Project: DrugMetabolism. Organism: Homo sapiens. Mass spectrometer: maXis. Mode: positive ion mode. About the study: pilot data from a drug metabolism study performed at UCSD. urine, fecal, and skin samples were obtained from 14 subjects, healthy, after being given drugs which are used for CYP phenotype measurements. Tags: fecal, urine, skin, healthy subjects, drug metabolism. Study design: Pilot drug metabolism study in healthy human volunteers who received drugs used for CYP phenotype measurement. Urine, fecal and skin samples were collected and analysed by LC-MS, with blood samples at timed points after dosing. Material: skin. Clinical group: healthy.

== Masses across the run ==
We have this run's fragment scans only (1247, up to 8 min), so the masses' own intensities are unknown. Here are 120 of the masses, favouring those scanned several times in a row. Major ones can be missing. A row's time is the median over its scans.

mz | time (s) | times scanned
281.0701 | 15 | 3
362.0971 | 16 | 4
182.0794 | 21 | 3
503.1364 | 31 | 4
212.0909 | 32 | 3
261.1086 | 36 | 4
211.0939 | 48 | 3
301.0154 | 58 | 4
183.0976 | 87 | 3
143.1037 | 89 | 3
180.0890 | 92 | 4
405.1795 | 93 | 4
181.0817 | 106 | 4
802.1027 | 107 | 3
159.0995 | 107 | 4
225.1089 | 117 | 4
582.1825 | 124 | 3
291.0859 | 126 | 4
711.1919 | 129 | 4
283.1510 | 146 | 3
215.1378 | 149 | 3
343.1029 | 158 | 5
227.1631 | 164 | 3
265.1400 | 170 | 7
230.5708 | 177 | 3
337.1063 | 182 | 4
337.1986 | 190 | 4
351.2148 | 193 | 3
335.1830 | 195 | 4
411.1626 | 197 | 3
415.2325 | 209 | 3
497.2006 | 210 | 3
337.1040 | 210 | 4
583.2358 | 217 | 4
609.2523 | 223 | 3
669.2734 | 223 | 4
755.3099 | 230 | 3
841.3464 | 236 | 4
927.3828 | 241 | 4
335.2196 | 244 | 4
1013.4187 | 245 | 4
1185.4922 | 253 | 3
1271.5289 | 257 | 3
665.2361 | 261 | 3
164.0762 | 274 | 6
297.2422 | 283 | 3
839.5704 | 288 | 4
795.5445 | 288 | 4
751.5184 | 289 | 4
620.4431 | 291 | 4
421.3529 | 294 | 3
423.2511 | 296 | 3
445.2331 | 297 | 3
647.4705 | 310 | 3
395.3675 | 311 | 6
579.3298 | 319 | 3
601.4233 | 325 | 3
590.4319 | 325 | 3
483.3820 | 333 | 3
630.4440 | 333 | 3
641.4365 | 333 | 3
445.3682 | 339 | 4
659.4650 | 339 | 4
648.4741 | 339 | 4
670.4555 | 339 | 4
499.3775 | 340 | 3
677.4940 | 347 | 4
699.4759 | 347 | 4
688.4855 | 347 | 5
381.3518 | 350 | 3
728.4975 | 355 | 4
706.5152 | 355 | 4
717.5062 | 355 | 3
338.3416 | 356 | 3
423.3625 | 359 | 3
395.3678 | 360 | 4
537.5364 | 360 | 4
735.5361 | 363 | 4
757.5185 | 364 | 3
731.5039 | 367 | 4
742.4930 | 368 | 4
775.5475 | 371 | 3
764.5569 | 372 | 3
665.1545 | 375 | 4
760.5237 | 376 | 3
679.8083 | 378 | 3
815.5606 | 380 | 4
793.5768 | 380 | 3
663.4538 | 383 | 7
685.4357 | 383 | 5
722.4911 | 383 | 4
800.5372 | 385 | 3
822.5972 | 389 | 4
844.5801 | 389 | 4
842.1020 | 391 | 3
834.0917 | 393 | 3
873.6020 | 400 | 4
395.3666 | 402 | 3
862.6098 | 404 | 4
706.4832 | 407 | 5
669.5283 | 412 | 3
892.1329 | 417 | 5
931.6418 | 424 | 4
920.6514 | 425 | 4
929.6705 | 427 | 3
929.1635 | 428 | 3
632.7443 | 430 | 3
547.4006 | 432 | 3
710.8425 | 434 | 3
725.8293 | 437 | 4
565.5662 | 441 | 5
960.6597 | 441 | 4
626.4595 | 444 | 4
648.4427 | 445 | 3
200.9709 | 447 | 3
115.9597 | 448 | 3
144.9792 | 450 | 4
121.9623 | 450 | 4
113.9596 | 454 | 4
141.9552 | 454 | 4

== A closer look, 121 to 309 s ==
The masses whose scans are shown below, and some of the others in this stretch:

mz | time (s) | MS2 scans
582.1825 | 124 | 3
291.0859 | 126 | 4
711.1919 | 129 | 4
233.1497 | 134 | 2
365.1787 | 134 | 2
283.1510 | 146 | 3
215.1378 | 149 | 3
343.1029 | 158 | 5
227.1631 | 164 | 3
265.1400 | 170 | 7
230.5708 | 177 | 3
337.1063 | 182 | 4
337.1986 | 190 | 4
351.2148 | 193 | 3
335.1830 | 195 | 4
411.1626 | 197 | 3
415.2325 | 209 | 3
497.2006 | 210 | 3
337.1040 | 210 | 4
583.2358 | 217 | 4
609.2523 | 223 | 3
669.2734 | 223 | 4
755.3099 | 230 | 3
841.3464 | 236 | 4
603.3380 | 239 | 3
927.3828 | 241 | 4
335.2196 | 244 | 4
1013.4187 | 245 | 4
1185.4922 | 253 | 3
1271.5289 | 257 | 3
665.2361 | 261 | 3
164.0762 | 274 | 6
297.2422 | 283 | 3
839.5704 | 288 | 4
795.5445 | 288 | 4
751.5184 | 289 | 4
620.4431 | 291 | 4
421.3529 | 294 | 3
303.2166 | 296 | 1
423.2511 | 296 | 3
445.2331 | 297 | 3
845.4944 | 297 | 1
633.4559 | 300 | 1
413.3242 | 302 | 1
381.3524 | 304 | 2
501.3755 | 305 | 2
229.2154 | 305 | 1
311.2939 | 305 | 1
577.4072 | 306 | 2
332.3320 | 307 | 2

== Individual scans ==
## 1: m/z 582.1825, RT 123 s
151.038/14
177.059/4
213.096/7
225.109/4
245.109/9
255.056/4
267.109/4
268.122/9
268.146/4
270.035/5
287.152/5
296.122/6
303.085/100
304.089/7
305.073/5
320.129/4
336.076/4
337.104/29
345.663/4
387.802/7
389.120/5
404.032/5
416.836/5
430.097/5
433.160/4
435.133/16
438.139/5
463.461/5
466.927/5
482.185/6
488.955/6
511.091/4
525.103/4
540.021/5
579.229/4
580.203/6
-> Tentative composition C26H32NO14+. Estimated probability 0.78.
Peak assignments:
  438.139 C20H24NO10+
  430.097 C17H20NO12+
  389.120 C20H21O8+
  337.104 C20H17O5+
  336.076 C8H18NO13+
  303.085 C16H15O6+
  225.109 C12H17O4+
  213.096 C7H17O7+
  151.038 C8H7O3+

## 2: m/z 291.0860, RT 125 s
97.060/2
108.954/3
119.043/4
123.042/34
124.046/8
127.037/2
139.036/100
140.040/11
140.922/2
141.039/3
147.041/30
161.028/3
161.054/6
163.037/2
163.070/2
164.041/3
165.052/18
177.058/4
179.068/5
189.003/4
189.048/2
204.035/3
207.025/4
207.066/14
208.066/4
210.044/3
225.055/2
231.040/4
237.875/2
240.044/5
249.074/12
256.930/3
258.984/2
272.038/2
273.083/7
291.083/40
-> Ion formula C15H15O6+; adduct and structure open. This scan alone may not settle the call. Much of the strong signal is not assigned to this ion.

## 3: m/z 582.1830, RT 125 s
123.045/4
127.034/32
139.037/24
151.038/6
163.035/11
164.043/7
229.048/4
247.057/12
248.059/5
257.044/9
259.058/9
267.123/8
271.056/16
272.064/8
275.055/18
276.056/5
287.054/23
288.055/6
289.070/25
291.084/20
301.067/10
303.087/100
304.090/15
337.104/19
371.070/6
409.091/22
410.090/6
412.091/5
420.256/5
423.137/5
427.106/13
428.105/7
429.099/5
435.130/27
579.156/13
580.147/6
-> Tentative composition C26H32NO14+. This scan alone may not settle the call. Estimated probability 0.76.
Peak assignments:
  429.099 C18H21O12+
  428.105 C14H22NO14+
  427.106 C15H23O14+
  410.090 C14H20NO13+
  337.104 C20H17O5+
  303.087 C16H15O6+
  291.084 C15H15O6+
  289.070 C15H13O6+
  287.054 C15H11O6+
  275.055 C14H11O6+
  267.123 C14H19O5+
  259.058 C14H11O5+
  257.044 C14H9O5+
  247.057 C13H11O5+
  229.048 C13H9O4+
  151.038 C8H7O3+
  123.045 C7H7O2+

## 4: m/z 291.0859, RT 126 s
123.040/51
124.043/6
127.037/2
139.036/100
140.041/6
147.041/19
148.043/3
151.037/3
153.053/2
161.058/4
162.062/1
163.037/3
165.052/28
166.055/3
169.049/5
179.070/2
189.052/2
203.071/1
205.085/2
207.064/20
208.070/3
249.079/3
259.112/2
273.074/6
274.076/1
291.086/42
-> Ion formula C15H15O6+; adduct and structure open. This scan alone may not settle the call. Much of the strong signal is not assigned to this ion.

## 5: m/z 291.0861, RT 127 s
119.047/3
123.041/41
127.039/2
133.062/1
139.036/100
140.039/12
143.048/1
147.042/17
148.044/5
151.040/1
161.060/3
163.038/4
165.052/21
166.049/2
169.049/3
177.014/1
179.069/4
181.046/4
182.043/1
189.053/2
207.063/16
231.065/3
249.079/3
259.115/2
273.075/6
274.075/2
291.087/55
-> Ion formula C15H15O6+; adduct and structure open. This scan alone may not settle the call. Much of the strong signal is not assigned to this ion.

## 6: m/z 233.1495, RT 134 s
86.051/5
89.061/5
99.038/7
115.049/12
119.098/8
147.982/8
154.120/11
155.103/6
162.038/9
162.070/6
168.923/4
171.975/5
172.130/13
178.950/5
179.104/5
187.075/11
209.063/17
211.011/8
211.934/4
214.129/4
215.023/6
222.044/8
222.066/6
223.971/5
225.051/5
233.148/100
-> Neutral losses: C6H6 to 155.103. Small ions: 115.049 C4H7N2O2+. No formula scored well. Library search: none.

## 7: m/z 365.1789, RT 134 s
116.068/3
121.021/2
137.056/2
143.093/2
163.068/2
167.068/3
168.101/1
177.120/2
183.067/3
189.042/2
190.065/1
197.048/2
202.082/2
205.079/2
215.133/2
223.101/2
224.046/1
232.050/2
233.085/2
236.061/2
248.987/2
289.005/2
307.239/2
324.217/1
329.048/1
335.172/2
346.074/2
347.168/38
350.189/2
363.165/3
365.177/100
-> Neutral losses: H2O to 347.168. Small ions: 116.068 C5H10NO2+. No formula scored well. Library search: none.

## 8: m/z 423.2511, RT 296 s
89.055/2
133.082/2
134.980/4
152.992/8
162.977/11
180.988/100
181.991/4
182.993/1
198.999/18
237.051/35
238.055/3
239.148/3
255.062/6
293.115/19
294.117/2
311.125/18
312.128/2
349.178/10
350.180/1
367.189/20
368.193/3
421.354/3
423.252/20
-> [M+H]+ of C20H39O7P, probably dibutyl 2-dibutoxyphosphorylbutanedioate, CCCCOC(=O)CC(C(=O)OCCCC)P(=O)(OCCCC)OCCCC. Estimated probability 0.76.
Peak assignments:
  423.252 C20H40O7P+ (precursor)
  367.189 C16H32O7P+ loss of C4H8
  349.178 C16H30O6P+ loss of C4H10O
  311.125 C12H24O7P+
  293.115 C12H22O6P+
  255.062 C8H16O7P+
  237.051 C8H14O6P+
  198.999 C4H8O7P+
  180.988 C4H6O6P+
  162.977 C4H4O5P+
Possible structures for C20H39O7P [M+H]+ (probability):
  dibutyl 2-dibutoxyphosphorylbutanedioate, CCCCOC(=O)CC(C(=O)OCCCC)P(=O)(OCCCC)OCCCC 0.76
  other 0.24

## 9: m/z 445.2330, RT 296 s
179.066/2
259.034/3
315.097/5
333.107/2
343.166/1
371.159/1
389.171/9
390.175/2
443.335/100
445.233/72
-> Appears at about the same time as scan 8, and together they fit one molecule, C20H39O7P, as [M+H]+ there and [M+Na]+ here. That would make the ion C20H39NaO7P+.

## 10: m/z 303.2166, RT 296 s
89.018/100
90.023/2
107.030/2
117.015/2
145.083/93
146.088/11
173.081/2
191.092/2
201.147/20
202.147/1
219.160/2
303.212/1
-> Ion formula C16H31O5+; adduct and structure open. This scan alone may not settle the call. Much of the strong signal is not assigned to this ion.

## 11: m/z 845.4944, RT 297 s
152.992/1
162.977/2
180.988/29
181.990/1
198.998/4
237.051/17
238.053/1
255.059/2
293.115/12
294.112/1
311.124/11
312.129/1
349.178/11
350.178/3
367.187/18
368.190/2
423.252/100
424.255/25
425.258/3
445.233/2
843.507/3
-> Elutes with scan 8, and together they fit one molecule, C20H39O7P, as [M+H]+ there and [2M+H]+ here. So this ion is probably C40H79O14P2+.
Peak assignments:
  237.051 C8H14O6P+
  198.998 C4H8O7P+
  180.988 C4H6O6P+

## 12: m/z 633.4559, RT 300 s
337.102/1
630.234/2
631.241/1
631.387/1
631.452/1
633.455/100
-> Tentative composition C32H66NaO10+. This ion alone may not settle the call.

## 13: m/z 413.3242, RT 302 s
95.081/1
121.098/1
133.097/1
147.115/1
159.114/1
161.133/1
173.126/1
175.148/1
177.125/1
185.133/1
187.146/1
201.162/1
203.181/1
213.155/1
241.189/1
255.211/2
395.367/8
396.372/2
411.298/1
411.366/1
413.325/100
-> Tentative composition C22H46NaO5+. This ion alone may not settle the call.

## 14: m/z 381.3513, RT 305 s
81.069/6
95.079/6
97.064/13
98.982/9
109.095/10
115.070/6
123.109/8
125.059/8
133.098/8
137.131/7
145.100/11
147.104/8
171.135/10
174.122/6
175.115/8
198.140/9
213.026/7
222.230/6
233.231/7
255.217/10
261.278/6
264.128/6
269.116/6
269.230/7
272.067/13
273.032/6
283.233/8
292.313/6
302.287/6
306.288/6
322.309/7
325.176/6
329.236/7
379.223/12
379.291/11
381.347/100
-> Tentative composition C28H45+. This scan alone may not settle the call.

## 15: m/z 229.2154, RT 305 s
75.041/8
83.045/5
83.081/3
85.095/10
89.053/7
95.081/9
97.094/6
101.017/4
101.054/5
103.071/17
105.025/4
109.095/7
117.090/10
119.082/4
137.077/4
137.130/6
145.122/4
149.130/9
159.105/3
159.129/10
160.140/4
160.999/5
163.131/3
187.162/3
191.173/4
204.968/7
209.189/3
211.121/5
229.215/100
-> Ion formula C14H29O2+; adduct and structure open. This scan alone may not settle the call.

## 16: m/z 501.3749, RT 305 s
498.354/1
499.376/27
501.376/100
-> Tentative composition C26H54NaO7+. This ion alone may not settle the call.

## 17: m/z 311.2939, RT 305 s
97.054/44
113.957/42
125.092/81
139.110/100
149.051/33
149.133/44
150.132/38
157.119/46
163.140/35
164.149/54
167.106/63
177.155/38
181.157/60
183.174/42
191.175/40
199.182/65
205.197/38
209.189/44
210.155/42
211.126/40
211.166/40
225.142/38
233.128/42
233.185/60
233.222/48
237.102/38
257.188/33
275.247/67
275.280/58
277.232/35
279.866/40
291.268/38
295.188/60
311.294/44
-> Tentative composition C20H39O2+.

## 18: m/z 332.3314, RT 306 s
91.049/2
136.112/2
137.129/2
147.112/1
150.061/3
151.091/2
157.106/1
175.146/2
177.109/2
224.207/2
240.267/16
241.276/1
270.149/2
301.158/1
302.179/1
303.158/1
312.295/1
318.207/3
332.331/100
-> Likely Benzyl-dimethyl-tetradecylammonium, CCCCCCCCCCCCCC[N+](C)(C)Cc1ccccc1 or a close isomer (C23H42N, [M]+). Estimated probability 0.88. Class: Benzene and substituted derivatives.
Peak assignments:
  332.331 C23H42N+ (precursor)
  240.267 C16H34N+ loss of C7H8
  175.146 C13H19+
  136.112 C9H14N+
Possible structures for C23H42N [M]+ (probability):
  Benzyl-dimethyl-tetradecylammonium, CCCCCCCCCCCCCC[N+](C)(C)Cc1ccccc1 0.47
  benzyl-dodecyl-diethylazanium, CCCCCCCCCCCC[N+](CC)(CC)Cc1ccccc1 0.03
  other 0.50

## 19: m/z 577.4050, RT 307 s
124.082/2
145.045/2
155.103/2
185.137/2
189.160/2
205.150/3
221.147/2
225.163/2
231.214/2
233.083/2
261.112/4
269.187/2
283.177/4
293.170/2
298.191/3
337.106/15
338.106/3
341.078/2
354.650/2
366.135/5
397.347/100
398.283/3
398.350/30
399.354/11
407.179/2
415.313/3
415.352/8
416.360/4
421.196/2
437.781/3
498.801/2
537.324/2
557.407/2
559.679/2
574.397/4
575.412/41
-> Tentative composition C34H57O7+. This scan alone may not settle the call. Estimated probability 0.76.
Peak assignments:
  415.352 C28H47O2+
  397.347 C28H45O+
  261.112 C15H17O4+
Possible structures for C34H56O7 [M+H]+ (probability):
  CC1CCC2(CC3CC4C5CCC6CC(OC7OC(CO)C(O)C(O)C7O)CCC6(C)C5CCC4(C)C3C2C)OC1 0.16
  CC(C)C(C)CCC(C)C1CCC2C3CC=C4CC(OC5OC(CO)C(O)C(O)C5O)CCC4(C)C3C(=O)CC12C 0.10
  other 0.74

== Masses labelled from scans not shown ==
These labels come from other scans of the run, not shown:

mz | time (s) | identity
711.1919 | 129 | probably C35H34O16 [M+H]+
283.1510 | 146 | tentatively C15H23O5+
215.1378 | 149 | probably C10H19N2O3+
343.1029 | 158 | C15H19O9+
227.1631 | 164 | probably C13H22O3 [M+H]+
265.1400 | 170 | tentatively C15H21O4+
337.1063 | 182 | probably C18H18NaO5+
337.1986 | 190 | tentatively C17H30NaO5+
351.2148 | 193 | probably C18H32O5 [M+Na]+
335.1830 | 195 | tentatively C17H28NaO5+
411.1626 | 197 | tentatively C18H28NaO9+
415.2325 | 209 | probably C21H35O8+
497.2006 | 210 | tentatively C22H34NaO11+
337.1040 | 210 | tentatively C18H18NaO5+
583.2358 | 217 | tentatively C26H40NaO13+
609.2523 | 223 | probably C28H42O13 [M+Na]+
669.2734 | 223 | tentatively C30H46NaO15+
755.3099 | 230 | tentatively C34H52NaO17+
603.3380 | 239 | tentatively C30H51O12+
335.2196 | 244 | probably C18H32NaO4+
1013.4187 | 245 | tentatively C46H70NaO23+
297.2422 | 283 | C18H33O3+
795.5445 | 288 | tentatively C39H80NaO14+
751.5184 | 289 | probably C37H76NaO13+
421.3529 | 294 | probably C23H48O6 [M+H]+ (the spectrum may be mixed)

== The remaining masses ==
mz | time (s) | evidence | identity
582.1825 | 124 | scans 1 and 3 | tentatively C26H32NO14+
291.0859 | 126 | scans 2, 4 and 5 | probably C15H15O6+ (the spectrum may be mixed)
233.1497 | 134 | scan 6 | unassigned
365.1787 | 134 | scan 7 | unassigned
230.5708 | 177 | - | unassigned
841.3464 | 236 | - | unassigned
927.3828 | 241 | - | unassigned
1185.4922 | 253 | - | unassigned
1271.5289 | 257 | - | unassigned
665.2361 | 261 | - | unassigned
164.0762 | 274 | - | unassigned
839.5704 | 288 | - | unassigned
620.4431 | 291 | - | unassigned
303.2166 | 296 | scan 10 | probably C16H31O5+ (the spectrum may be mixed)
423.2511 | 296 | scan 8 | likely dibutyl 2-dibutoxyphosphorylbutanedioate, C20H39O7P [M+H]+, usually a lab contaminant
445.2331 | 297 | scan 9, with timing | probably [M+Na]+ of the molecule that gives 423.2511 (likely dibutyl 2-dibutoxyphosphorylbutanedioate), usually a lab contaminant
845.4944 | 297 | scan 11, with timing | probably [2M+H]+ of the molecule that gives 423.2511 (likely dibutyl 2-dibutoxyphosphorylbutanedioate), usually a lab contaminant
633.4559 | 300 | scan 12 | tentatively C32H66NaO10+
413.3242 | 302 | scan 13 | tentatively C22H46NaO5+
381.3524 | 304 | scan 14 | tentatively C28H45+
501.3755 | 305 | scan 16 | tentatively C26H54NaO7+
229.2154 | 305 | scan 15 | probably C14H29O2+
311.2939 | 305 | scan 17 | tentatively C20H39O2+
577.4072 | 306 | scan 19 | tentatively C34H57O7+
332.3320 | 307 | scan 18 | likely Benzyl-dimethyl-tetradecylammonium or an isomer, C23H42N [M]+, usually a lab contaminant

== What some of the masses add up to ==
- At 296 s, 3 masses probably come from one molecule, likely dibutyl 2-dibutoxyphosphorylbutanedioate (C20H39O7P), usually a lab contaminant: 423.2511 [M+H]+, 445.2331 [M+Na]+ and 845.4944 [2M+H]+.